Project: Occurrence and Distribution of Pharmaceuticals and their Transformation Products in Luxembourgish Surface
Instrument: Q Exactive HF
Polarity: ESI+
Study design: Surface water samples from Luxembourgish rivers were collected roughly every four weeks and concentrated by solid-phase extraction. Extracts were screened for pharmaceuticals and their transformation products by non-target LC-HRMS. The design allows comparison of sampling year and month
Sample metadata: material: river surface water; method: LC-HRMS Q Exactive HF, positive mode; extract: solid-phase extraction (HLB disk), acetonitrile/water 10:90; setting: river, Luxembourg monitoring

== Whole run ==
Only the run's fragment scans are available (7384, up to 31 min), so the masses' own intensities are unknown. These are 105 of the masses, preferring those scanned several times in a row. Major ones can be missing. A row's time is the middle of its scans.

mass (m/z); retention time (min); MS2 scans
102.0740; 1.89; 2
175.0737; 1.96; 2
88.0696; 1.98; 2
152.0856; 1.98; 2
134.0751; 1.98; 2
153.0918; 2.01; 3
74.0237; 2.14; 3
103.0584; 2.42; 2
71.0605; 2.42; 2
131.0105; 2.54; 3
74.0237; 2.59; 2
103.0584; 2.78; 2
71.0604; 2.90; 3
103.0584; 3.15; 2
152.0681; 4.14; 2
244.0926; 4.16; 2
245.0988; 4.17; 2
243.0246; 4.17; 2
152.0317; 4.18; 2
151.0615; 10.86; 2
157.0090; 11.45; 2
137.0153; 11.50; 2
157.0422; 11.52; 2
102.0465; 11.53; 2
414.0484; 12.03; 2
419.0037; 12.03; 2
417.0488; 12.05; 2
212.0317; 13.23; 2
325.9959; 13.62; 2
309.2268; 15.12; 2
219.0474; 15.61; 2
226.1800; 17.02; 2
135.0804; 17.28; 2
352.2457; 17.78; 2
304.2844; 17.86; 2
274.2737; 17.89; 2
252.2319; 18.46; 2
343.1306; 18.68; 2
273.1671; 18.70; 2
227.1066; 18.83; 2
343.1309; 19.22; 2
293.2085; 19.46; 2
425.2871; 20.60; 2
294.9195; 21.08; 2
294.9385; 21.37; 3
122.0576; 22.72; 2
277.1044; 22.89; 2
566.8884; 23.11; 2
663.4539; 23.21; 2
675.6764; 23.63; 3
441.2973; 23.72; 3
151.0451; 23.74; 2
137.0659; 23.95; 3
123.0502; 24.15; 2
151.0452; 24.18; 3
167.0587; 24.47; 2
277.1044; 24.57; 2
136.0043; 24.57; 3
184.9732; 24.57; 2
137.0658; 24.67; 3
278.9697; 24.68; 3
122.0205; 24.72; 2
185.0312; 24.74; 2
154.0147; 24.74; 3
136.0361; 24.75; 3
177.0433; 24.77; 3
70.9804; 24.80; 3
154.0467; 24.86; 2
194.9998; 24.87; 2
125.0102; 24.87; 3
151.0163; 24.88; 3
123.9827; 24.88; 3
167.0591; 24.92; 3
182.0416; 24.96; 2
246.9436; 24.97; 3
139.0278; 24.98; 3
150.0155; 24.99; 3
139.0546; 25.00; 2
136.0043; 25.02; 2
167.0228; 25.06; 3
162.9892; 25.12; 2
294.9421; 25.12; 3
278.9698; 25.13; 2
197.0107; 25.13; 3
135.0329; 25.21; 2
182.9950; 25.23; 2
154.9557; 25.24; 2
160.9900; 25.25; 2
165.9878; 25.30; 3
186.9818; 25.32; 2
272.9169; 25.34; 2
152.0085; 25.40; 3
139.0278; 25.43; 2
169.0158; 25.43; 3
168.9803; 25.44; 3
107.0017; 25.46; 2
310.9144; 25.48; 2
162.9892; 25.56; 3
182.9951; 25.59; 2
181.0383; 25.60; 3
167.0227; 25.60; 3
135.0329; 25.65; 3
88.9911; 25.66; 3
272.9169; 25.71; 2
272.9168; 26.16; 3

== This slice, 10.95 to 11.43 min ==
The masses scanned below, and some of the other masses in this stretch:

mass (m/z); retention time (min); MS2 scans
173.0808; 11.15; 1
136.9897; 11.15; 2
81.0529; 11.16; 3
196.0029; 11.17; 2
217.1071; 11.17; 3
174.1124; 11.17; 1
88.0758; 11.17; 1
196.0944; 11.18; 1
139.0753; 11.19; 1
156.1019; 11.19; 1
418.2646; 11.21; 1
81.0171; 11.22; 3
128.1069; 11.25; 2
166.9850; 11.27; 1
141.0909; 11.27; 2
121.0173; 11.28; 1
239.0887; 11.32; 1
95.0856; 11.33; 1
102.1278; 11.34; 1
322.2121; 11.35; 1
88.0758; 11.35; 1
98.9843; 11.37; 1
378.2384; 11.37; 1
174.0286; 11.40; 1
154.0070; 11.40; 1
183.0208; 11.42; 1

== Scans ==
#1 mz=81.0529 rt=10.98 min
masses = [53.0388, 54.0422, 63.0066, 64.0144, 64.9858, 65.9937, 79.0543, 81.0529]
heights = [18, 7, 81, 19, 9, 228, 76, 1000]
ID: Best ion formula, uncertain: C5H6N+. What was isolated is the M+1 isotope of that ion.

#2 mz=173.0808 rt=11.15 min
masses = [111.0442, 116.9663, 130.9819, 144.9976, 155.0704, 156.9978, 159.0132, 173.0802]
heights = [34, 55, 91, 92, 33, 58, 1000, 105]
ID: Best ion formula, uncertain: C8H13O4+. May be an in-source fragment. Much of the strong signal is not assigned to this ion.

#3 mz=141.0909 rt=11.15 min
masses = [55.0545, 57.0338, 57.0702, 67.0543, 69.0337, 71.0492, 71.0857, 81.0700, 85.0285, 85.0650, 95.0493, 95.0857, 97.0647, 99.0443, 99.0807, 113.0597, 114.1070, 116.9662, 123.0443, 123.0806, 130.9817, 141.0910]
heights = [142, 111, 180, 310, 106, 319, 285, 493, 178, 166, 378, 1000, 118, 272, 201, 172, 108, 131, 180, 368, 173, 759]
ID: The ion is C8H13O2+.
Assigned peaks:
- 55.0545 C4H7+ loss of C4H6O2
- 57.0338 C3H5O+ loss of C5H8O
- 57.0702 C4H9+ loss of C4H4O2
- 67.0543 C5H7+ loss of C3H6O2
- 69.0337 C4H5O+ loss of C4H8O
- 71.0492 C4H7O+ loss of C4H6O
- 71.0857 C5H11+ loss of C3H2O2
- 81.0700 C6H9+ loss of C2H4O2
- 85.0285 C4H5O2+ loss of C4H8
- 85.0650 C5H9O+ loss of C3H4O
- 95.0493 C6H7O+ loss of C2H6O
- 95.0857 C7H11+ loss of CH2O2
- 97.0647 C6H9O+ loss of C2H4O
- 99.0443 C5H7O2+ loss of C3H6
- 99.0807 C6H11O+ loss of C2H2O
- 113.0597 C6H9O2+ loss of C2H4
- 123.0806 C8H11O+ loss of H2O
- 141.0910 precursor

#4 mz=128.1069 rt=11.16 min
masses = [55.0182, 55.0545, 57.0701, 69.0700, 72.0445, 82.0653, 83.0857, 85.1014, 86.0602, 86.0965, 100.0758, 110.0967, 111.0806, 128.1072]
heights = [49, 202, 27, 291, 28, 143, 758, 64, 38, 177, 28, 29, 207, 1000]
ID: The ion is C7H14NO+.
Assigned peaks:
- 55.0182 C3H3O+ loss of C4H11N
- 55.0545 C4H7+ loss of C3H7NO
- 69.0700 C5H9+ loss of C2H5NO
- 82.0653 C5H8N+ loss of C2H6O
- 83.0857 C6H11+ loss of CH3NO
- 85.1014 C6H13+ loss of HNCO
- 86.0602 C4H8NO+ loss of C3H6
- 86.0965 C5H12N+ loss of C2H2O
- 111.0806 C7H11O+ loss of NH3
- 128.1072 precursor

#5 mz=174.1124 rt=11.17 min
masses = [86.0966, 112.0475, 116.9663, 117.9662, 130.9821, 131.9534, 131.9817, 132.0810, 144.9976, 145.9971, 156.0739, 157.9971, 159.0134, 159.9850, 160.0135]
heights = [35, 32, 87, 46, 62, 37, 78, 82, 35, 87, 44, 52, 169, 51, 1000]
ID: Best ion formula, uncertain: C8H16NO3+. This ion alone may not settle the call. Much of the strong signal is not assigned to this ion.

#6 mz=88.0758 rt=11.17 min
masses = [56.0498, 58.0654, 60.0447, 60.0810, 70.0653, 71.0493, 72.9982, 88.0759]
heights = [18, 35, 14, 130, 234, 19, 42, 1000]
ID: C4H10NO+; most likely C4H9NO as [M+H]+. No structure assigned.
Assigned peaks:
- 56.0498 C3H6N+ loss of CH4O
- 58.0654 C3H8N+ loss of CH2O
- 60.0447 C2H6NO+ loss of C2H4
- 60.0810 C3H10N+ loss of CO
- 70.0653 C4H8N+ loss of H2O
- 71.0493 C4H7O+ loss of NH3
- 88.0759 precursor
Candidates for C4H9NO [M+H]+, with the chance of each:
- 2-methylazetidin-2-ol, CC1(O)CCN1, p=0.04
- 3-aminobut-3-en-2-ol, C=C(N)C(C)O, p=0.04
- 1-imino-2-methylpropan-2-ol, CC(C)(O)C=N, p=0.03
- none of these, p=0.89

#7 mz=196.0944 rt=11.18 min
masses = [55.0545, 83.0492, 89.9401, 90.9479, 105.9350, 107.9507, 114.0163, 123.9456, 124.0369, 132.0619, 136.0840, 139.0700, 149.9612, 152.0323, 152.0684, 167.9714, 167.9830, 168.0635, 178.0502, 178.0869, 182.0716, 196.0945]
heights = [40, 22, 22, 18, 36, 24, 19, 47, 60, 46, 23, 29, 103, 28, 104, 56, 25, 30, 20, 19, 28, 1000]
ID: The ion is C8H15NNaO3+. This ion alone may not settle the call.

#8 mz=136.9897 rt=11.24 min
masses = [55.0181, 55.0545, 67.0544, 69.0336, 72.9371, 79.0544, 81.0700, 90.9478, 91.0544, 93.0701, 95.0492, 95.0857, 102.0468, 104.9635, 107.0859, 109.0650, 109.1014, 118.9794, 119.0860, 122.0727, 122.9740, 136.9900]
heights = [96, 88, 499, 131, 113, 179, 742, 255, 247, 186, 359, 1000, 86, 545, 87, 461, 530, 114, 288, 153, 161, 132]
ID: Losses from the precursor: H2O to 118.9794, CH4O to 104.9635, C2H6O to 90.9478. By mass alone: 55.0181 C3H3O+.

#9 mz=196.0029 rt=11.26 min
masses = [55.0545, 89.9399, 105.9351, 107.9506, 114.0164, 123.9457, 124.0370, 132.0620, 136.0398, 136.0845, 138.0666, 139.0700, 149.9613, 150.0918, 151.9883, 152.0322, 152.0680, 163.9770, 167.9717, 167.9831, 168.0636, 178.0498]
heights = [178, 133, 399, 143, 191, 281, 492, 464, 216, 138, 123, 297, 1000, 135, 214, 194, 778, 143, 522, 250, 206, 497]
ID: Reads as iron adduct ion (FeC4H12O5+).

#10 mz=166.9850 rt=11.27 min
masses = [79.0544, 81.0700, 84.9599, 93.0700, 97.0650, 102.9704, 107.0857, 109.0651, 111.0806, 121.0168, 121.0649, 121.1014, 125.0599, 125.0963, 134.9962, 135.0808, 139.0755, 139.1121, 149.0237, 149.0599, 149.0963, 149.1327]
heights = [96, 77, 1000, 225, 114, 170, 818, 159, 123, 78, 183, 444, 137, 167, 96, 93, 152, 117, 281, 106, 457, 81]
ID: No confident match or formula.

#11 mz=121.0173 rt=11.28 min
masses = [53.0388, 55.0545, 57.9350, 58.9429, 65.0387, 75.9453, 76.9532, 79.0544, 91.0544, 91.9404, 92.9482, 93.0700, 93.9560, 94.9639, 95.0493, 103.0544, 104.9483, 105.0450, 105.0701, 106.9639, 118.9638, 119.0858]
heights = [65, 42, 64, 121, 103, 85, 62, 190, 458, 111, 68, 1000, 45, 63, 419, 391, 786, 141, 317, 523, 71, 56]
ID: No annotation.

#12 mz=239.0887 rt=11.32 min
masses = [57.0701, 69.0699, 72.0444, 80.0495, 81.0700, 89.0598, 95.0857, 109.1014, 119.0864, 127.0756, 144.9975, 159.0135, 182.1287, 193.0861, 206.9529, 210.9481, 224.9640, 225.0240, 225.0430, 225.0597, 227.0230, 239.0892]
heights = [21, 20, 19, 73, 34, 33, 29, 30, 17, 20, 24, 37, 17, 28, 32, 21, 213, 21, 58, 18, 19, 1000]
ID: Best ion formula, uncertain: C10H16NaO5+. This spectrum alone may not be enough to confirm it.

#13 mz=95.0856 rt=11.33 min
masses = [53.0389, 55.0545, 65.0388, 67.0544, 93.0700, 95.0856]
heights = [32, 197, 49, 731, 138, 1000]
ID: The ion is C7H11+.
Assigned peaks:
- 53.0389 C4H5+ loss of C3H6
- 55.0545 C4H7+ loss of C3H4
- 65.0388 C5H5+ loss of C2H6
- 67.0544 C5H7+ loss of C2H4
- 95.0856 precursor
Candidates for C7H12O [M+H-H2O]+, with the chance of each:
- 2E,4Z-Heptadien-1-ol, CCC=CC=CCO, p=0.11
- none of these, p=0.89

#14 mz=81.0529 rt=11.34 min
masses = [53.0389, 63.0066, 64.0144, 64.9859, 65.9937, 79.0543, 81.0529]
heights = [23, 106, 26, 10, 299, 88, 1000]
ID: Best ion formula, uncertain: C5H6N+. What was isolated is the M+1 isotope of that ion.

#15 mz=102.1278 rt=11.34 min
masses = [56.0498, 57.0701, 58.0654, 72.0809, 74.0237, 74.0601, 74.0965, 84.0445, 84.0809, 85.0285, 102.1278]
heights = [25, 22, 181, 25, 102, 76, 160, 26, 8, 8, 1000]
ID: C6H16N+; most likely C6H15N as [M+H]+. No structure assigned. Class: Organonitrogen compounds.
Assigned peaks:
- 57.0701 C4H9+ loss of C2H7N
- 58.0654 C3H8N+ loss of C3H8
- 72.0809 C4H10N+ loss of C2H6
- 74.0965 C4H12N+ loss of C2H4
- 102.1278 precursor
Candidates for C6H15N [M+H]+, with the chance of each:
- Triethylamine, CCN(CC)CC, p=0.57
- hexylamine, CCCCCCN, p=0.04
- none of these, p=0.39

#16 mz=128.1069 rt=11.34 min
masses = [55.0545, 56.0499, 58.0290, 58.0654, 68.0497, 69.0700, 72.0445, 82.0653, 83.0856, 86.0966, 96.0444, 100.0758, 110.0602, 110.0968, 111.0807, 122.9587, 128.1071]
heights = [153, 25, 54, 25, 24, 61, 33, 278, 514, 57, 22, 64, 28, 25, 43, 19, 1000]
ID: The ion is C7H14NO+.
Assigned peaks:
- 55.0545 C4H7+ loss of C3H7NO
- 56.0499 C3H6N+ loss of C4H8O
- 58.0290 C2H4NO+ loss of C5H10
- 58.0654 C3H8N+ loss of C4H6O
- 68.0497 C4H6N+ loss of C3H8O
- 69.0700 C5H9+ loss of C2H5NO
- 72.0445 C3H6NO+ loss of C4H8
- 82.0653 C5H8N+ loss of C2H6O
- 83.0856 C6H11+ loss of CH3NO
- 86.0966 C5H12N+ loss of C2H2O
- 100.0758 C5H10NO+ loss of C2H4
- 110.0968 C7H12N+ loss of H2O
- 111.0807 C7H11O+ loss of NH3
- 128.1071 precursor

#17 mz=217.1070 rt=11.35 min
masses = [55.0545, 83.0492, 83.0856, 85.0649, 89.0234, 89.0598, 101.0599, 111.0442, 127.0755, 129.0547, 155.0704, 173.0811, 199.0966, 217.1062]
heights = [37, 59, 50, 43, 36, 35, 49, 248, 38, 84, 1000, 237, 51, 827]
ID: Tentatively Lactone G (AA-DEG), O=C1CCCCC(=O)OCCOCCO1 or a related isomer (C10H16O5, [M+H]+).
Assigned peaks:
- 83.0492 C5H7O+
- 83.0856 C6H11+
- 85.0649 C5H9O+
- 101.0599 C5H9O2+
- 111.0442 C6H7O2+
- 129.0547 C6H9O3+ loss of C4H8O2
- 155.0704 C8H11O3+ loss of C2H6O2
- 173.0811 C8H13O4+ loss of C2H4O
- 199.0966 C10H15O4+ loss of H2O
- 217.1062 precursor
Candidates for C10H16O5 [M+H]+, with the chance of each:
- Lactone G (AA-DEG), O=C1CCCCC(=O)OCCOCCO1, p=0.47
- none of these, p=0.53

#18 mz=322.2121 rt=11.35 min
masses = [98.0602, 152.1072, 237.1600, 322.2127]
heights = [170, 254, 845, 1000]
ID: C17H28N3O3+; most likely C17H27N3O3 as [M+H]+. No structure assigned.
Assigned peaks:
- 98.0602 C5H8NO+
- 152.1072 C9H14NO+
- 237.1600 C13H21N2O2+ loss of C4H7NO
- 322.2127 precursor

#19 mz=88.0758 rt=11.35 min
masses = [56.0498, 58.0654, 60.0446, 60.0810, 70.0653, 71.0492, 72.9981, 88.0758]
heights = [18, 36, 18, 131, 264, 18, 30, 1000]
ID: C4H10NO+; most likely C4H9NO as [M+H]+. No structure assigned.
Assigned peaks:
- 56.0498 C3H6N+ loss of CH4O
- 58.0654 C3H8N+ loss of CH2O
- 60.0446 C2H6NO+ loss of C2H4
- 60.0810 C3H10N+ loss of CO
- 70.0653 C4H8N+ loss of H2O
- 71.0492 C4H7O+ loss of NH3
- 88.0758 precursor
Candidates for C4H9NO [M+H]+, with the chance of each:
- 2-methylazetidin-2-ol, CC1(O)CCN1, p=0.04
- 3-aminobut-3-en-2-ol, C=C(N)C(C)O, p=0.04
- 1-imino-2-methylpropan-2-ol, CC(C)(O)C=N, p=0.03
- none of these, p=0.89

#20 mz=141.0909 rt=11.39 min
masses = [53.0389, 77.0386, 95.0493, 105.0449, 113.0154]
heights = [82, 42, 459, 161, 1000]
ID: C8H13O2+; most likely C8H12O2 as [M+H]+. No structure assigned. Much of the strong signal is not assigned to this ion.

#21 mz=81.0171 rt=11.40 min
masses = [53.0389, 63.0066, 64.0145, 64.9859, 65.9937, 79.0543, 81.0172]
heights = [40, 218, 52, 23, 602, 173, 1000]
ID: Losses from the precursor: H2O to 63.0066.

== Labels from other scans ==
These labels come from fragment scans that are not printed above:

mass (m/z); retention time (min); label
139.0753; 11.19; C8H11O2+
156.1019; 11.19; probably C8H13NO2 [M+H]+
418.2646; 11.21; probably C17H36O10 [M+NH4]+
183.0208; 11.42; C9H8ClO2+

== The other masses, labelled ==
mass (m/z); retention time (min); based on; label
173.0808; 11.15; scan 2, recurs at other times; tentatively C8H13O4+ (the spectrum may be mixed) (perhaps background, or a peak's tail)
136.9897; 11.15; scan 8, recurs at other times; unknown (perhaps background, or a peak's tail)
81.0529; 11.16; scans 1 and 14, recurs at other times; perhaps an isotope peak of C5H6N+ (perhaps background, or a peak's tail)
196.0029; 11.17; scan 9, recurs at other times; probably an iron adduct ion (perhaps background, or a peak's tail)
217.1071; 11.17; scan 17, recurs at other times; tentatively Lactone G (AA-DEG) or an isomer, C10H16O5 [M+H]+, usually a lab contaminant (perhaps background, or a peak's tail)
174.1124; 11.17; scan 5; tentatively C8H16NO3+ (the spectrum may be mixed)
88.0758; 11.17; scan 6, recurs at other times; probably C4H9NO [M+H]+ (perhaps background, or a peak's tail)
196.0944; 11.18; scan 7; probably C8H15NNaO3+
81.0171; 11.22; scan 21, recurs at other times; unknown (perhaps background, or a peak's tail)
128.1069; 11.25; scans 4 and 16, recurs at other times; C7H14NO+ (perhaps background, or a peak's tail)
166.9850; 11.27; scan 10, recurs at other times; unknown (perhaps background, or a peak's tail)
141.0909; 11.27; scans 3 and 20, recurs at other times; probably C8H12O2 [M+H]+ (the spectrum may be mixed) (perhaps background, or a peak's tail)
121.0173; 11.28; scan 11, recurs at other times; unknown (perhaps background, or a peak's tail)
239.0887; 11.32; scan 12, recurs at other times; tentatively C10H16NaO5+ (perhaps background, or a peak's tail)
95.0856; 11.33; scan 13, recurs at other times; C7H11+ (perhaps background, or a peak's tail)
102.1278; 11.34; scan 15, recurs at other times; probably C6H15N [M+H]+ (perhaps background, or a peak's tail)
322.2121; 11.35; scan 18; probably C17H27N3O3 [M+H]+
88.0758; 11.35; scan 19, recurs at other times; probably C4H9NO [M+H]+ (perhaps background, or a peak's tail)
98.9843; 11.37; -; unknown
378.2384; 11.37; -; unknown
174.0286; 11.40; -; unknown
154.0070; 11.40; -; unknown